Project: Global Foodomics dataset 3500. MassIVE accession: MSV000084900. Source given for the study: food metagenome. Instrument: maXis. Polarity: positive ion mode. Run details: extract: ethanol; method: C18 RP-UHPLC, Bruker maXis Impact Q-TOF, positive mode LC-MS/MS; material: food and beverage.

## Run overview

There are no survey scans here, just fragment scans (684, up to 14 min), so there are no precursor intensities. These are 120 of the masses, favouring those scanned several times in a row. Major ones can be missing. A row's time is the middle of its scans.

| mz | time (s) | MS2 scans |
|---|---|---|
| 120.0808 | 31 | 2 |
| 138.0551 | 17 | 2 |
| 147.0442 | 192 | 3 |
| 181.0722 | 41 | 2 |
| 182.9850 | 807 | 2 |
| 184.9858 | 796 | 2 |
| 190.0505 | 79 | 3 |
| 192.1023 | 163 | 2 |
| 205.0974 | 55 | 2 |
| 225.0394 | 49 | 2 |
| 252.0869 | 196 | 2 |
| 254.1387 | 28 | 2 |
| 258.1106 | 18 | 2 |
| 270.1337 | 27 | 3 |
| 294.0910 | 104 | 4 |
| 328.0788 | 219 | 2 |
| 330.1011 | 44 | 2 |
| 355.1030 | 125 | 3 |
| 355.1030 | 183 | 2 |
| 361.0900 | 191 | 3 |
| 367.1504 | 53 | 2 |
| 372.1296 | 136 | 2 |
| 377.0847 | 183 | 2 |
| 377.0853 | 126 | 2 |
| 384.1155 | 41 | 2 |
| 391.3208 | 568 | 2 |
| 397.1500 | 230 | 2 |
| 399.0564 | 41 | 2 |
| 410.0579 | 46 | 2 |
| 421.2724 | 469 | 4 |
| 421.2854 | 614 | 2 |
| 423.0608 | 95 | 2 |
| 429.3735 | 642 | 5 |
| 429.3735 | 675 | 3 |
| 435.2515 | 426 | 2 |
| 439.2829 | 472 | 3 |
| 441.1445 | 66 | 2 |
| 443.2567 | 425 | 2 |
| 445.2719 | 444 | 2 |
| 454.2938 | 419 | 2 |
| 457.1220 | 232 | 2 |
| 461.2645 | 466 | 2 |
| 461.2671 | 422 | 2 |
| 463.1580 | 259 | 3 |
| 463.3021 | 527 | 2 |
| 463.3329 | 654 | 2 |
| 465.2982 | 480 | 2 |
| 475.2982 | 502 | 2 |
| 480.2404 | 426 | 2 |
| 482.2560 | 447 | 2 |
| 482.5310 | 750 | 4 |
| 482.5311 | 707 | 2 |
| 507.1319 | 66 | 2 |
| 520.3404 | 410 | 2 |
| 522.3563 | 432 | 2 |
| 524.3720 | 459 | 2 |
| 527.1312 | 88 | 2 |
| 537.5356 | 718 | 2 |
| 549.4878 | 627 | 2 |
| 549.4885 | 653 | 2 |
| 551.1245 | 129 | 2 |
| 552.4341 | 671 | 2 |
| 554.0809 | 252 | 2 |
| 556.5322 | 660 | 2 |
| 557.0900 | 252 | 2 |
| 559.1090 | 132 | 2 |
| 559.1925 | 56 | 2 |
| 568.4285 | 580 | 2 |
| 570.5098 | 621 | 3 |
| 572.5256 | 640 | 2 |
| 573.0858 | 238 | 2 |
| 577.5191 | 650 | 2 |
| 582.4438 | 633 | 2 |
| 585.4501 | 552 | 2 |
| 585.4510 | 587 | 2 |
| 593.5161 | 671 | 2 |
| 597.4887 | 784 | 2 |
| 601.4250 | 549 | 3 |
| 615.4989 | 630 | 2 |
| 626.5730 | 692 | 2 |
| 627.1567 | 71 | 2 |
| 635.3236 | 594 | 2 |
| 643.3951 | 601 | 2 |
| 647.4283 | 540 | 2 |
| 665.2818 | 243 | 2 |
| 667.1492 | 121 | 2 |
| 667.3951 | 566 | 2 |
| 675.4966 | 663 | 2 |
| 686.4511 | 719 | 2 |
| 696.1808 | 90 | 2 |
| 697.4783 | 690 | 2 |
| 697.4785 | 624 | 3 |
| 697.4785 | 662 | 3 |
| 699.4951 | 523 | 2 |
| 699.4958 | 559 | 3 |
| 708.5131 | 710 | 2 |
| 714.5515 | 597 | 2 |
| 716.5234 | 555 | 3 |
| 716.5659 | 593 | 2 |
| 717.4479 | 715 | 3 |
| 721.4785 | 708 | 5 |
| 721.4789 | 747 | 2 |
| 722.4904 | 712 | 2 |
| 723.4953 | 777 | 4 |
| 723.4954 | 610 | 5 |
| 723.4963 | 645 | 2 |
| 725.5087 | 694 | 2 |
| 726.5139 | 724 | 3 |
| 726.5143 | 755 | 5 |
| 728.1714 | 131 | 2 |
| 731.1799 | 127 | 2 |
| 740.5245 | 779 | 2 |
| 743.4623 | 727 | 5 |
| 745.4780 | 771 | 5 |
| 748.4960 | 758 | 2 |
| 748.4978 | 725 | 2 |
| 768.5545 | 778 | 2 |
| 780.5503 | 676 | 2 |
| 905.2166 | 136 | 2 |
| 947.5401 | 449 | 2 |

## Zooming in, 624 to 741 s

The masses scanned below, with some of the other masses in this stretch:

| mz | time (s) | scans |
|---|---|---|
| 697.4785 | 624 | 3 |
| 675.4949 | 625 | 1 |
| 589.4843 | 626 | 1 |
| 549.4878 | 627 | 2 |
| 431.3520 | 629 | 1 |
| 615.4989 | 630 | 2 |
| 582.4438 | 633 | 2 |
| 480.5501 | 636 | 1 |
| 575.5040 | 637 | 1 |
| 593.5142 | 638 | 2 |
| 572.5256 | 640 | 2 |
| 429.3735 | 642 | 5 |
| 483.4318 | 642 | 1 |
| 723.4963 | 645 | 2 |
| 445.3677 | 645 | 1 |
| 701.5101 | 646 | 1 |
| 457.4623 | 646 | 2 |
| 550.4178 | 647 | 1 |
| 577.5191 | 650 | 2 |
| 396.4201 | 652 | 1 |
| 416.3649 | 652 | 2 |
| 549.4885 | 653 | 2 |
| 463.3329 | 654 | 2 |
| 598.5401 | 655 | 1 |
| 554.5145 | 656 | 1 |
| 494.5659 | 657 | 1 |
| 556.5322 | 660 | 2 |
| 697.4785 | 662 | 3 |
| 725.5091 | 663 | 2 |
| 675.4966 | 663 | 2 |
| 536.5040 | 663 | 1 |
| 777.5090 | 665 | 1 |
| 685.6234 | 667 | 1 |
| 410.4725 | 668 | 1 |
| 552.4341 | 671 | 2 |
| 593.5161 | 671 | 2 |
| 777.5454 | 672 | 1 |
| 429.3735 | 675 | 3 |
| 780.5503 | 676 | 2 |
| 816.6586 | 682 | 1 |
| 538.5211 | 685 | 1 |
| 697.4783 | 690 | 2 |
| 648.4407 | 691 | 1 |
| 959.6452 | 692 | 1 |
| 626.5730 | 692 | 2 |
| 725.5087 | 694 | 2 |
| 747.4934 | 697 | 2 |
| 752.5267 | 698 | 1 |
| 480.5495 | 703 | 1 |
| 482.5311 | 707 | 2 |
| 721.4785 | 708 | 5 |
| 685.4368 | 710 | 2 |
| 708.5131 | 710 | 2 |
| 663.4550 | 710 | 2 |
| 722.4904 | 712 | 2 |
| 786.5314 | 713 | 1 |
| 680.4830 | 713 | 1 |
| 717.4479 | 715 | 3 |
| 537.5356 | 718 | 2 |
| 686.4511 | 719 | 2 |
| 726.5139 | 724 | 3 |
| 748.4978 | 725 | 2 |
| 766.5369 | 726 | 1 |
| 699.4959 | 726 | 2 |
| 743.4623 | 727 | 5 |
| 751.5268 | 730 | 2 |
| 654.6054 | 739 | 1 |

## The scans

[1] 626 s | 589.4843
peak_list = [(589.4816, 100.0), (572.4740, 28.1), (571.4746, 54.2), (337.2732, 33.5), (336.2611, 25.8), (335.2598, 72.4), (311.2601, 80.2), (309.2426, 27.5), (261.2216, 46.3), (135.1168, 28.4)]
Ion formula C37H65O5+; adduct and structure open. Class: Glycerolipids. A better scan would help confirm this.
Peak formulas, by exact mass: 135.1168 = C10H15+; 261.2216 = C18H29O+; 309.2426 = C19H33O3+; 335.2598 = C21H35O3+; 337.2732 = C21H37O3+; 571.4746 = C37H63O4+; 589.4816 = C37H65O5+ precursor

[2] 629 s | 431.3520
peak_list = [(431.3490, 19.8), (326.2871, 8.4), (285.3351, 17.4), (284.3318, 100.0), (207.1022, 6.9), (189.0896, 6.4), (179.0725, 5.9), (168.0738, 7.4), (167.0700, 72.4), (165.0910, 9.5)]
Tentative composition C28H47O3+. A better scan would help confirm this.

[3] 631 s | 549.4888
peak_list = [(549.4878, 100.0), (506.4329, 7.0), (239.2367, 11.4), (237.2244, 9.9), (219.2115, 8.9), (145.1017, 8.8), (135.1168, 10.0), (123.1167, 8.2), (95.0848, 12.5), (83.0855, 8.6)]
Ion C35H65O4+, likely [M+H-H2O]+ of C35H66O5; structure open. Class: Glycerolipids.
Peak formulas, by exact mass: 83.0855 = C6H11+; 95.0848 = C7H11+; 123.1167 = C9H15+; 135.1168 = C10H15+; 145.1017 = C11H13+; 219.2115 = C16H27+; 239.2367 = C16H31O+; 506.4329 = C32H58O4+•; 549.4878 = C35H65O4+ precursor

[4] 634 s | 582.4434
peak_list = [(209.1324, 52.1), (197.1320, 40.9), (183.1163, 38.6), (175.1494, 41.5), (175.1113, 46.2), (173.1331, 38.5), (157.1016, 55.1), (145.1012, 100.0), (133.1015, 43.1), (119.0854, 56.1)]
By mass alone: 173.1331 C13H17+, 157.1016 C12H13+, 145.1012 C11H13+, 133.1015 C10H13+, 119.0854 C9H11+.

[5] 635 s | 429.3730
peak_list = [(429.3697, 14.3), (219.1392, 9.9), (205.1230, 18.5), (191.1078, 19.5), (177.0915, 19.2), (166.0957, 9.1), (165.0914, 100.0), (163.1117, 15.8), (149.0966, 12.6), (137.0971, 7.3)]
Ion C29H49O2+, likely [M+H]+ of C29H48O2; structure open. Class: Prenol lipids.
Peak formulas, by exact mass: 137.0971 = C9H13O+; 149.0966 = C10H13O+; 163.1117 = C11H15O+; 165.0914 = C10H13O2+; 177.0915 = C11H13O2+; 191.1078 = C12H15O2+; 205.1230 = C13H17O2+; 219.1392 = C14H19O2+; 429.3697 = C29H49O2+ precursor

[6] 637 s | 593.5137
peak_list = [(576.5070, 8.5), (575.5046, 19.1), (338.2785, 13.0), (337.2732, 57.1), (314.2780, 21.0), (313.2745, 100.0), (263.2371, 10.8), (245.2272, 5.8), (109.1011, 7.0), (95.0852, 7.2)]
Tentative composition C37H69O5+.
Peak formulas, by exact mass: 95.0852 = C7H11+; 109.1011 = C8H13+; 245.2272 = C18H29+; 263.2371 = C18H31O+; 313.2745 = C19H37O3+; 337.2732 = C21H37O3+; 575.5046 = C37H67O4+

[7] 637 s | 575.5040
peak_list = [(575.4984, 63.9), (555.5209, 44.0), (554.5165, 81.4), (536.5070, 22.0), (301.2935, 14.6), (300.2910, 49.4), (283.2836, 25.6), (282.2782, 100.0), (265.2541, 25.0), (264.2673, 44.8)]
No annotation.

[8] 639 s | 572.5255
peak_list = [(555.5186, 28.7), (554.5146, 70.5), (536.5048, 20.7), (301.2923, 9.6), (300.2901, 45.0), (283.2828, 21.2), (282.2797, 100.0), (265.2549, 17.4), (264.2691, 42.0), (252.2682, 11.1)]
Ion C34H70NO5+, likely [M+H]+ of C34H69NO5; structure open.
Peak formulas, by exact mass: 252.2682 = C17H34N+; 264.2691 = C18H34N+; 282.2797 = C18H36NO+; 300.2901 = C18H38NO2+; 536.5048 = C34H66NO3+; 554.5146 = C34H68NO4+

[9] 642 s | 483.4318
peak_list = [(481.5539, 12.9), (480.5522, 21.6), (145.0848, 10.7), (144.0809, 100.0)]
Level 2: Tryptamide 482.4 | C32H54N2O | [M+H]+ | CCCCCCCCCCCCCCCCCCCCCC(=O)NCCc1c[nH]c2ccccc12 Chain isomers are possible. Belongs to Organoheterocyclic compounds > Indoles and derivatives.
Peak formulas, by exact mass: 144.0809 = C10H10N+

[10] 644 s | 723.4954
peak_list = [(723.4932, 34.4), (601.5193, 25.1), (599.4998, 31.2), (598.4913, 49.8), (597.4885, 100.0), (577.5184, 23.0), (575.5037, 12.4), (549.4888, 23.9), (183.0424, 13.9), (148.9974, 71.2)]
Ion C41H72O8P+, likely [M+H]+ of C41H71O8P; structure open. A better scan would help confirm this.
Candidates for C41H71O8P [M+H]+, with the chance of each: CCC=CCC=CCC=CCCCCCCCC(=O)OC(COC(=O)CCCCCCCC=CCC=CCCCCC)COP(=O)(O)OCC (39%); CCC=CCC=CCC=CCCCCCCCCCC(=O)OC(COC(=O)CCCCCCCC=CCC=CCCC)COP(=O)(O)OCC (4%); not listed (57%)
Peak formulas, by exact mass: 183.0424 = C5H12O5P+; 549.4888 = C35H65O4+; 575.5037 = C37H67O4+; 577.5184 = C37H69O4+; 601.5193 = C39H69O4+; 723.4932 = C41H72O8P+ precursor

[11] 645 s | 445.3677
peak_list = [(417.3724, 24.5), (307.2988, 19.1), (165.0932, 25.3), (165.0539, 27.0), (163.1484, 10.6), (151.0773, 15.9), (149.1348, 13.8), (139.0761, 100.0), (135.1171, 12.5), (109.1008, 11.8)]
Ion formula C29H49O3+; adduct and structure open.
Candidates for C29H48O3 [M+H]+, with the chance of each: Cc1c(C)c2c(c(C=O)c1O)CCC(C)(CCCC(C)CCCC(C)CCCC(C)C)O2 (8%); CC(=CCC1=C(C)C(=O)C2(C)OC2(C)C1=O)CCCC(C)CCCC(C)CCCC(C)C (4%); not listed (88%)
Peak formulas, by exact mass: 109.1008 = C8H13+; 135.1171 = C10H15+; 139.0761 = C8H11O2+; 163.1484 = C12H19+; 165.0539 = C9H9O3+; 307.2988 = C21H39O+; 417.3724 = C28H49O2+

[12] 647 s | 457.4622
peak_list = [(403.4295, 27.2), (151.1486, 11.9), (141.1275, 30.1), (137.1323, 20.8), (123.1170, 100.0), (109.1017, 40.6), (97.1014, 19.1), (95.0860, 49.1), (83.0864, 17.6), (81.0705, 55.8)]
Ion C29H61O3+, likely [M+H]+ of C29H60O3; structure open. Class: Fatty Acyls.
Peak formulas, by exact mass: 81.0705 = C6H9+; 83.0864 = C6H11+; 95.0860 = C7H11+; 97.1014 = C7H13+; 109.1017 = C8H13+; 123.1170 = C9H15+; 137.1323 = C10H17+; 141.1275 = C9H17O+; 151.1486 = C11H19+; 403.4295 = C29H55+

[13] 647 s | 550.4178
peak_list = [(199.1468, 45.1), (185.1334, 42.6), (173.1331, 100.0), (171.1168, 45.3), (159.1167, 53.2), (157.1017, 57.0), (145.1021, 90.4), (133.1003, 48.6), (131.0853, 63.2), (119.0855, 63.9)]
By mass alone: 173.1331 C13H17+, 171.1168 C13H15+, 159.1167 C12H15+, 157.1017 C12H13+, 131.0853 C10H11+, 119.0855 C9H11+.

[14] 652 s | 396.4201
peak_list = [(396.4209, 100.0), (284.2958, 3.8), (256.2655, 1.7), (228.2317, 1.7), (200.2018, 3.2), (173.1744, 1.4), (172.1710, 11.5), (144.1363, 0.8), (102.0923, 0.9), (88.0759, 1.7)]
Ion formula C26H54NO+; adduct and structure open.

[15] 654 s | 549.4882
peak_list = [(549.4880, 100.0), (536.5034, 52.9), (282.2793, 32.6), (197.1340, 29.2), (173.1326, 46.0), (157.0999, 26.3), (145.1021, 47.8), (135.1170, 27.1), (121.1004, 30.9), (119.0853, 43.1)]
Ion formula C35H65O4+; adduct and structure open. A better scan would help confirm this.

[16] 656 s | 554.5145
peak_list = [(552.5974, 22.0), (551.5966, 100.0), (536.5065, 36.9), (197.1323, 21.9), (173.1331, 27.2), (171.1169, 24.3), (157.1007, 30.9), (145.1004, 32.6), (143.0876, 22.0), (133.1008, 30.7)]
Tentative composition C34H68NO4+.
Peak formulas, by exact mass: 133.1008 = C10H13+; 145.1004 = C11H13+; 157.1007 = C12H13+; 171.1169 = C13H15+; 173.1331 = C13H17+; 197.1323 = C15H17+; 536.5065 = C34H66NO3+

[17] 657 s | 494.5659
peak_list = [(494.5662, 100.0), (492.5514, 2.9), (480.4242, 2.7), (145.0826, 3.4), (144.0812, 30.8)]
Ion formula C34H72N+; adduct and structure open.

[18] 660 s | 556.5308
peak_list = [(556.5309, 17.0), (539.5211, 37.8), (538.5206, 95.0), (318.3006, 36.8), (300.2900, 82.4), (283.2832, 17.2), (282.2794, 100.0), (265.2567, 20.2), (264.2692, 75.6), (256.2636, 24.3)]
Ion formula C34H70NO4+; adduct and structure open. Class: Sphingolipids.
Peak formulas, by exact mass: 256.2636 = C16H34NO+; 264.2692 = C18H34N+; 282.2794 = C18H36NO+; 300.2900 = C18H38NO2+; 318.3006 = C18H40NO3+; 538.5206 = C34H68NO3+; 556.5309 = C34H70NO4+ precursor

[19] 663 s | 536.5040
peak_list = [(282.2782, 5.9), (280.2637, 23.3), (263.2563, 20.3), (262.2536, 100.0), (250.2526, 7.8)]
Tentatively the lipid Cer 34:2;O2 (C34H65NO3, [M+H]+).
Peak formulas, by exact mass: 250.2526 = C17H32N+; 262.2536 = C18H32N+; 280.2637 = C18H34NO+

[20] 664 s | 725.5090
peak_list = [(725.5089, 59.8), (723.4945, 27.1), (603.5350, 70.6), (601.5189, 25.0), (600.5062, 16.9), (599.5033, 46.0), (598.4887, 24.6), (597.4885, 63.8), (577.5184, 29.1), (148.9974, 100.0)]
Tentative composition C41H74O8P+. A better scan would help confirm this.
Candidates for C41H73O8P [M+H]+, with the chance of each: CCCCCC=CCC=CCCCCCCCC(=O)OCC(COP(=O)(O)OCC)OC(=O)CCCCCCCC=CCC=CCCCCC (29%); CCC=CCC=CCC=CCCCCCCCCCC(=O)OC(COC(=O)CCCCCCCC=CCCCCCC)COP(=O)(O)OCC (5%); not listed (66%)
Peak formulas, by exact mass: 577.5184 = C37H69O4+; 599.5033 = C39H67O4+; 601.5189 = C39H69O4+; 603.5350 = C39H71O4+; 725.5089 = C41H74O8P+ precursor

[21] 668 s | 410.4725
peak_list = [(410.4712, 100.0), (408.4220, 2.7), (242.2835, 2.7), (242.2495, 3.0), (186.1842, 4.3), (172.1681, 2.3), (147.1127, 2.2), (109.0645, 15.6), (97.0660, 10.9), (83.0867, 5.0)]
Tentative composition C28H60N+. A better scan would help confirm this.

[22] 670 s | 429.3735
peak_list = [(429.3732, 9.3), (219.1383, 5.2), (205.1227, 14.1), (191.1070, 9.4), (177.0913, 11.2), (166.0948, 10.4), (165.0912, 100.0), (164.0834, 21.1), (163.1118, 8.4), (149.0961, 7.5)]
Ion C29H49O2+, likely [M+H]+ of C29H48O2; structure open. Class: Prenol lipids.
Peak formulas, by exact mass: 149.0961 = C10H13O+; 163.1118 = C11H15O+; 164.0834 = C10H12O2+•; 165.0912 = C10H13O2+; 177.0913 = C11H13O2+; 191.1070 = C12H15O2+; 205.1227 = C13H17O2+; 219.1383 = C14H19O2+; 429.3732 = C29H49O2+ precursor

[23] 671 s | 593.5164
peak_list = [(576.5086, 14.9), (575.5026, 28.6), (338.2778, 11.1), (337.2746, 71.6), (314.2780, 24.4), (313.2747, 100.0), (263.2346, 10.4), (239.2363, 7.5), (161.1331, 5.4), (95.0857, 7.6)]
Tentative composition C37H69O5+.
Peak formulas, by exact mass: 95.0857 = C7H11+; 161.1331 = C12H17+; 239.2363 = C16H31O+; 313.2747 = C19H37O3+; 337.2746 = C21H37O3+; 575.5026 = C37H67O4+

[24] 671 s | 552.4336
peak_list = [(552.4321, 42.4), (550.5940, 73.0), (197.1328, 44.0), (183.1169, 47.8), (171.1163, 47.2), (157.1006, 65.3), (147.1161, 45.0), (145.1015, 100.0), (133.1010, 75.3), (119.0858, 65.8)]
By mass alone: 145.1015 C11H13+, 133.1010 C10H13+, 119.0858 C9H11+.

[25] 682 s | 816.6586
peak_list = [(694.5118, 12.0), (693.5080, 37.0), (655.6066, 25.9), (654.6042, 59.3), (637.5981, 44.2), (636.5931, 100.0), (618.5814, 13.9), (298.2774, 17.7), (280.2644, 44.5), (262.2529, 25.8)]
Tentatively the lipid HexCer 40:1;O4 (C46H89NO10, [M+H]+).
Peak formulas, by exact mass: 262.2529 = C18H32N+; 280.2644 = C18H34NO+; 618.5814 = C40H76NO3+; 636.5931 = C40H78NO4+; 654.6042 = C40H80NO5+

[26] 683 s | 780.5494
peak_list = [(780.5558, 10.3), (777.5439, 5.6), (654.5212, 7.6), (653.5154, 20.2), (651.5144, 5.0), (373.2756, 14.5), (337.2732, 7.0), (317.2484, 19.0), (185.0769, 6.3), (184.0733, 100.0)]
Tentative composition C42H80NNaO8P+. This ion alone may not settle the call.
Peak formulas, by exact mass: 317.2484 = C21H33O2+; 337.2732 = C21H37O3+; 373.2756 = C24H37O3+; 651.5144 = C39H72O5P+; 780.5558 = C42H80NNaO8P+ precursor

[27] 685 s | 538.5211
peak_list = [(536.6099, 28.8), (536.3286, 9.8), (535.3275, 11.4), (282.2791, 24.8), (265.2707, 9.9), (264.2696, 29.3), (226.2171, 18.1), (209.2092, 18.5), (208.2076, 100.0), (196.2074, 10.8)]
Tentative composition C34H68NO3+. A better scan would help confirm this.

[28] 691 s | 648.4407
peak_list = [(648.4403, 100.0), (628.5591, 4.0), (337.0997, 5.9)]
Tentative composition C39H63NNaO3S+. A better scan would help confirm this.

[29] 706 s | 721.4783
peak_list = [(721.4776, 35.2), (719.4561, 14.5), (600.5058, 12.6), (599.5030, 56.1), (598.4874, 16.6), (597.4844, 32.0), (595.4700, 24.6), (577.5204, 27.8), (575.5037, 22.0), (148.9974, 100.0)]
[M+Na]+ of C39H71O8P: CCC=CCC=CCC=CCCCCCCCC(=O)OC(COC(=O)CCCCCCCCCCCCCCC)COP(=O)(O)OCC, or an isomer much like it. Class: Glycerophospholipids.
Candidates for C39H71O8P [M+Na]+, with the chance of each: CCC=CCC=CCC=CCCCCCCCC(=O)OC(COC(=O)CCCCCCCCCCCCCCC)COP(=O)(O)OCC (22%); CCCC=CCC=CCCCCCCCC(=O)OC(COC(=O)CCCCCCCC=CCCCCCCCC)COP(=O)(O)OCC (4%); CCC=CCC=CCC=CCCCCCCCCCC(=O)OC(COC(=O)CCCCCCCCCCCCC)COP(=O)(O)OCC (3%); not listed (71%)
Peak formulas, by exact mass: 148.9974 = C2H7NaO4P+; 577.5204 = C37H69O4+; 597.4844 = C37H66NaO4+; 599.5030 = C37H68NaO4+; 721.4776 = C39H71NaO8P+ precursor

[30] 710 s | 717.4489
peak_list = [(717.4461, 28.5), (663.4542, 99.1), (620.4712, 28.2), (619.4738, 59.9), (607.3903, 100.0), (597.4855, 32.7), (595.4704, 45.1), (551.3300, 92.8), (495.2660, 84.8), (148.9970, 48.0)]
Tentative composition C39H67NaO8P+. A better scan would help confirm this.

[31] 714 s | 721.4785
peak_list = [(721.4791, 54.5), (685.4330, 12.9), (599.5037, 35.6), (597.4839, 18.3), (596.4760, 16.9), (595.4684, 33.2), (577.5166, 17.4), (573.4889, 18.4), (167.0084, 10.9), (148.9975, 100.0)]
Tentative composition C39H71NaO8P+.
Candidates for C39H71O8P [M+Na]+, with the chance of each: CCC=CCC=CCC=CCCCCCCCC(=O)OC(COC(=O)CCCCCCCCCCCCCCC)COP(=O)(O)OCC (25%); CCCC=CCC=CCCCCCCCC(=O)OC(COC(=O)CCCCCCCC=CCCCCCCCC)COP(=O)(O)OCC (10%); CCCCC=CCCCCCCCC(=O)OCC(COP(=O)(O)OCC)OC(=O)CCCCCCCCCC=CCC=CCCCCC (8%); CCCC=CCCCCCCCC(=O)OCC(COP(=O)(O)OCC)OC(=O)CCCCCCCCCC=CCC=CCCCCCC (3%); not listed (54%)
Peak formulas, by exact mass: 148.9975 = C2H7NaO4P+; 167.0084 = C2H9NaO5P+; 573.4889 = C37H65O4+; 597.4839 = C37H66NaO4+; 599.5037 = C37H68NaO4+; 721.4791 = C39H71NaO8P+ precursor

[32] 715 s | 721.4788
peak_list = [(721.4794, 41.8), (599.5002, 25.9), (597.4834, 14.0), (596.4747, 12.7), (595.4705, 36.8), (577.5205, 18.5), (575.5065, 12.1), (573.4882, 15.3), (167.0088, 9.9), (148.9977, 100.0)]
Tentative composition C39H71NaO8P+.
Candidates for C39H71O8P [M+Na]+, with the chance of each: CCC=CCC=CCC=CCCCCCCCC(=O)OC(COC(=O)CCCCCCCCCCCCCCC)COP(=O)(O)OCC (25%); CCCC=CCC=CCCCCCCCC(=O)OC(COC(=O)CCCCCCCC=CCCCCCCCC)COP(=O)(O)OCC (10%); CCCCC=CCCCCCCCC(=O)OCC(COP(=O)(O)OCC)OC(=O)CCCCCCCCCC=CCC=CCCCCC (8%); CCCC=CCCCCCCCC(=O)OCC(COP(=O)(O)OCC)OC(=O)CCCCCCCCCC=CCC=CCCCCCC (3%); not listed (54%)
Peak formulas, by exact mass: 148.9977 = C2H7NaO4P+; 167.0088 = C2H9NaO5P+; 575.5065 = C37H67O4+; 577.5205 = C37H69O4+; 599.5002 = C37H68NaO4+; 721.4794 = C39H71NaO8P+ precursor

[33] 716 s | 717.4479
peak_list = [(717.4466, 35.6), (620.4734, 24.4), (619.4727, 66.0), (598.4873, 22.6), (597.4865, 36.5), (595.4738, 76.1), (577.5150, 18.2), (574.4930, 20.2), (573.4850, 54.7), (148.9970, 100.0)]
Ion C39H67NaO8P+, likely [M+Na]+ of C39H67O8P; structure open.

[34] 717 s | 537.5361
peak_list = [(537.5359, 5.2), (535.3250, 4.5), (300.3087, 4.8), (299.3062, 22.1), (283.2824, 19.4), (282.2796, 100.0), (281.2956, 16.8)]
[M+H]+ of C34H68N2O2; a weak lead is N-[2-(hexadecanoylamino)ethyl]hexadecanamide, CCCCCCCCCCCCCCCC(=O)NCCNC(=O)CCCCCCCCCCCCCCC or something close to it. Class: Fatty Acyls.
Peak formulas, by exact mass: 281.2956 = C18H37N2+; 282.2796 = C18H36NO+; 299.3062 = C18H39N2O+; 537.5359 = C34H69N2O2+ precursor

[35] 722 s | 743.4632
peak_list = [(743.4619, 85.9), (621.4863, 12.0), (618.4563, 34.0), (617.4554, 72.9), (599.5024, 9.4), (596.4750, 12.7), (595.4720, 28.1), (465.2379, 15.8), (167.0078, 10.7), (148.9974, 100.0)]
[M+Na]+ of C41H69O8P; a weak lead is CCC=CCC=CCC=CCCCCCCCC(=O)OCC(COP(=O)(O)OCC)OC(=O)CCCCCCCC=CCC=CCC=CCC or something close to it. Class: Glycerophospholipids.
Peak formulas, by exact mass: 148.9974 = C2H7NaO4P+; 167.0078 = C2H9NaO5P+; 465.2379 = C23H39NaO6P+; 621.4863 = C39H66NaO4+

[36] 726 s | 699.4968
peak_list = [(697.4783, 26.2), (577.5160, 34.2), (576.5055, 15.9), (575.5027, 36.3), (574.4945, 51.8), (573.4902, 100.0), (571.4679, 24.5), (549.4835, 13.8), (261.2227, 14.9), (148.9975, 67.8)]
Ion C39H72O8P+, likely [M+H]+ of C39H71O8P; structure open. Class: Glycerophospholipids. This ion alone may not settle the call.
Peak formulas, by exact mass: 573.4902 = C37H65O4+; 574.4945 = C37H66O4+•; 575.5027 = C37H67O4+

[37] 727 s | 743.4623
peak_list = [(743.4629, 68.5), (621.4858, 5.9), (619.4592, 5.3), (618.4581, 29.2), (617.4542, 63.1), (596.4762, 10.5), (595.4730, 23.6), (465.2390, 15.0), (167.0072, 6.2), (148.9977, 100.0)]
Appears at about the same time as scan 36, and together they fit one molecule, C39H71O8P, as [M+H]+ there and [M+2Na-H]+ here. From this scan alone: [M+Na]+ of C41H69O8P; a weak lead is CCC=CCC=CCC=CCCCCCCCC(=O)OCC(COP(=O)(O)OCC)OC(=O)CCCCCCCC=CCC=CCC=CCC or something close to it. Class: Glycerophospholipids.
Peak formulas, by exact mass: 148.9977 = C2H7NaO4P+; 595.4730 = C39H63O4+; 621.4858 = C39H66NaO4+; 743.4629 = C41H69NaO8P+ precursor

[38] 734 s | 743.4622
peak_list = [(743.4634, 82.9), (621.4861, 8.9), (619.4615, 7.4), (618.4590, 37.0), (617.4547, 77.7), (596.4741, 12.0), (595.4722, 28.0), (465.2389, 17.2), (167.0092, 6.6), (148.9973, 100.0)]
Comes out with scan 36, and together they fit one molecule, C39H71O8P, as [M+H]+ there and [M+2Na-H]+ here. Going by this scan only: [M+Na]+ of C41H69O8P; a weak lead is CCC=CCC=CCC=CCCCCCCCC(=O)OCC(COP(=O)(O)OCC)OC(=O)CCCCCCCC=CCC=CCC=CCC or something close to it. Class: Glycerophospholipids.
Peak formulas, by exact mass: 148.9973 = C2H7NaO4P+; 621.4861 = C39H66NaO4+; 743.4634 = C41H69NaO8P+ precursor

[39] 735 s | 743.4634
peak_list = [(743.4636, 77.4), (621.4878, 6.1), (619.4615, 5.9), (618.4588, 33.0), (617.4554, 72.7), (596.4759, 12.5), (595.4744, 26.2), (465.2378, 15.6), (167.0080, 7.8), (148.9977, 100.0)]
Comes out with scan 36, and the two masses fit one molecule, C39H71O8P, as [M+H]+ there and [M+2Na-H]+ here. From this scan alone: [M+Na]+ of C41H69O8P; a weak lead is CCC=CCC=CCC=CCCCCCCCC(=O)OCC(COP(=O)(O)OCC)OC(=O)CCCCCCCC=CCC=CCC=CCC or something close to it. Class: Glycerophospholipids.
Peak formulas, by exact mass: 148.9977 = C2H7NaO4P+; 167.0080 = C2H9NaO5P+; 465.2378 = C23H39NaO6P+; 595.4744 = C39H63O4+; 621.4878 = C39H66NaO4+; 743.4636 = C41H69NaO8P+ precursor

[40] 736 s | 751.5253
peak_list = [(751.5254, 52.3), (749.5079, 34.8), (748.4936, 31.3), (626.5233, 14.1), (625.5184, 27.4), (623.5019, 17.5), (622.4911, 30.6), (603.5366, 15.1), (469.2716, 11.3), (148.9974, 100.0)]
Ion C41H77NaO8P+, likely [M+Na]+ of C41H77O8P; structure open. Class: Glycerophospholipids.
Peak formulas, by exact mass: 148.9974 = C2H7NaO4P+; 469.2716 = C25H42O6P+; 603.5366 = C39H71O4+; 626.5233 = C39H71NaO4+•; 751.5254 = C41H77NaO8P+ precursor

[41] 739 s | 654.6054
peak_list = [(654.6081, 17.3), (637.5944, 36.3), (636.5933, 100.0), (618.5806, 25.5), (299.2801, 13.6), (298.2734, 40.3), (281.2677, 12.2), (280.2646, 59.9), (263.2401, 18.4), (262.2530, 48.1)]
Ion C40H80NO5+, likely [M+H]+ of C40H79NO5; structure open. Class: Sphingolipids.
Peak formulas, by exact mass: 262.2530 = C18H32N+; 280.2646 = C18H34NO+; 298.2734 = C18H36NO2+; 618.5806 = C40H76NO3+; 636.5933 = C40H78NO4+; 654.6081 = C40H80NO5+ precursor

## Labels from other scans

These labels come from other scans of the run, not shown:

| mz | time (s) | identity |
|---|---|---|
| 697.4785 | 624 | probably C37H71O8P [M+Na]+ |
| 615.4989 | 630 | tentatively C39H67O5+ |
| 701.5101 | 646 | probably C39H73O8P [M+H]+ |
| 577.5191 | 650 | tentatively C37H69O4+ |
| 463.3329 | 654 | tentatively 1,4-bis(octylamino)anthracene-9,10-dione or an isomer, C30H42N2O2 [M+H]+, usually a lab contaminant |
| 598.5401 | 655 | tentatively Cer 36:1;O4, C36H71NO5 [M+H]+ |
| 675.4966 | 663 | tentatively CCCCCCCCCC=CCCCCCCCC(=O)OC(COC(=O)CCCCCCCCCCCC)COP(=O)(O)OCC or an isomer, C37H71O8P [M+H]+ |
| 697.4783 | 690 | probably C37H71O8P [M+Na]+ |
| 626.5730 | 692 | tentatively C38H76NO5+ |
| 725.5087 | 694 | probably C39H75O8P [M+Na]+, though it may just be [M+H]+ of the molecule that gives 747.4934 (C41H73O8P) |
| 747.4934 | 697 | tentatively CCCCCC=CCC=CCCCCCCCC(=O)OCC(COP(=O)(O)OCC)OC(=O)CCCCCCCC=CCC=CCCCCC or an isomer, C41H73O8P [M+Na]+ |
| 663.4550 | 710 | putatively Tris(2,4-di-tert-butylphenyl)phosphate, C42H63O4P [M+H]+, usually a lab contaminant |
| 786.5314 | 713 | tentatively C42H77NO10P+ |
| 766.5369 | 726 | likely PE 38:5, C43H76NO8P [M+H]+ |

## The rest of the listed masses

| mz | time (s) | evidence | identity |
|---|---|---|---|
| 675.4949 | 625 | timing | probably [M+H]+ of the molecule that gives 697.4785 (C37H71O8P) |
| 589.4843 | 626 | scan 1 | probably C37H65O5+ |
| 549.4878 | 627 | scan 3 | probably C35H66O5 [M+H-H2O]+ |
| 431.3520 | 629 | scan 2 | tentatively C28H47O3+ |
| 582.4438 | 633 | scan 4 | unknown |
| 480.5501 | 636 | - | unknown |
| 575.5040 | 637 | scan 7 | unknown |
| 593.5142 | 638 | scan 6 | tentatively C37H69O5+ |
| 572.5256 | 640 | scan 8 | probably C34H69NO5 [M+H]+ |
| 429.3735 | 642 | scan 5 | probably C29H48O2 [M+H]+ |
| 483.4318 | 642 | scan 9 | putatively Tryptamide 482.4 or an isomer, C32H54N2O [M+H]+ |
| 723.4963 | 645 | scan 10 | probably C41H71O8P [M+H]+ |
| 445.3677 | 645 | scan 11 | C29H49O3+ |
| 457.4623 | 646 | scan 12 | probably C29H60O3 [M+H]+ |
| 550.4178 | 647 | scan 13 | unknown |
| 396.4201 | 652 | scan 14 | probably C26H54NO+ |
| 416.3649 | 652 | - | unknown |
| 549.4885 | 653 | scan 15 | probably C35H65O4+ |
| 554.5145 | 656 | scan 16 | tentatively C34H68NO4+ |
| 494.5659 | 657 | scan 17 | probably C34H72N+ |
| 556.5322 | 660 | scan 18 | C34H70NO4+ |
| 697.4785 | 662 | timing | probably [M+Na]+ of the molecule that gives 675.4966 (C37H71O8P) |
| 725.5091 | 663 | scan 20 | tentatively C41H74O8P+ |
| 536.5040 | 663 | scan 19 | tentatively Cer 34:2;O2, C34H65NO3 [M+H]+ |
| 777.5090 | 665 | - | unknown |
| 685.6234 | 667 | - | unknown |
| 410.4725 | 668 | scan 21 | tentatively C28H60N+ |
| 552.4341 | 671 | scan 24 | unknown |
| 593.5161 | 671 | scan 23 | tentatively C37H69O5+ |
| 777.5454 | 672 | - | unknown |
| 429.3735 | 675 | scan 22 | probably C29H48O2 [M+H]+ |
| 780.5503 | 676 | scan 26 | tentatively C42H80NNaO8P+ |
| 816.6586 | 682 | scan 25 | tentatively HexCer 40:1;O4, C46H89NO10 [M+H]+ |
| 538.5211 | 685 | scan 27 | tentatively C34H68NO3+ |
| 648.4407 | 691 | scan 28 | tentatively C39H63NNaO3S+ |
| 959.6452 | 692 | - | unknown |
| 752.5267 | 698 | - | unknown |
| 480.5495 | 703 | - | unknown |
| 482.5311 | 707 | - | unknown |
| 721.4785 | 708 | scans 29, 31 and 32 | CCC=CCC=CCC=CCCCCCCCC(=O)OC(COC(=O)CCCCCCCCCCCCCCC)COP(=O)(O)OCC or an isomer, C39H71O8P [M+Na]+ |
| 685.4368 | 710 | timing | probably [M+Na]+ of the molecule that gives 663.4550 (putatively Tris(2,4-di-tert-butylphenyl)phosphate), usually a lab contaminant |
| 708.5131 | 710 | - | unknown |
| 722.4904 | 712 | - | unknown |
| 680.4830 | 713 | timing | probably [M+NH4]+ of the molecule that gives 663.4550 (putatively Tris(2,4-di-tert-butylphenyl)phosphate), usually a lab contaminant |
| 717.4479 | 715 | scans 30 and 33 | probably C39H67O8P [M+Na]+ |
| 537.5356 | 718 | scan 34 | tentatively N-[2-(hexadecanoylamino)ethyl]hexadecanamide or an isomer, C34H68N2O2 [M+H]+, usually a lab contaminant |
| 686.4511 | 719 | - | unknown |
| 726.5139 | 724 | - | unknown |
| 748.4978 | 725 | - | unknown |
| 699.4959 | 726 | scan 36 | probably C39H71O8P [M+H]+ |
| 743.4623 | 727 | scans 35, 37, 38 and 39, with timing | tentatively CCC=CCC=CCC=CCCCCCCCC(=O)OCC(COP(=O)(O)OCC)OC(=O)CCCCCCCC=CCC=CCC=CCC or an isomer, C41H69O8P [M+Na]+, though it may just be [M+2Na-H]+ of the molecule that gives 699.4959 (C39H71O8P) |
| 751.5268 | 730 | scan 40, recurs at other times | probably C41H77O8P [M+Na]+ (perhaps background, or a peak's tail) |
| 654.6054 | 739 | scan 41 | probably C40H79NO5 [M+H]+ |

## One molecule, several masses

- At 624 s, 2 masses probably come from one molecule, C37H71O8P: 697.4785 [M+Na]+ and 675.4949 [M+H]+.
- At 663 s, 2 masses probably come from one molecule, tentatively CCCCCCCCCC=CCCCCCCCC(=O)OC(COC(=O)CCCCCCCCCCCC)COP(=O)(O)OCC or an isomer (C37H71O8P): 675.4966 [M+H]+ and 697.4785 [M+Na]+.
- At 710 s, 3 masses probably come from one molecule, putatively Tris(2,4-di-tert-butylphenyl)phosphate (C42H63O4P), usually a lab contaminant: 663.4550 [M+H]+, 685.4368 [M+Na]+ and 680.4830 [M+NH4]+.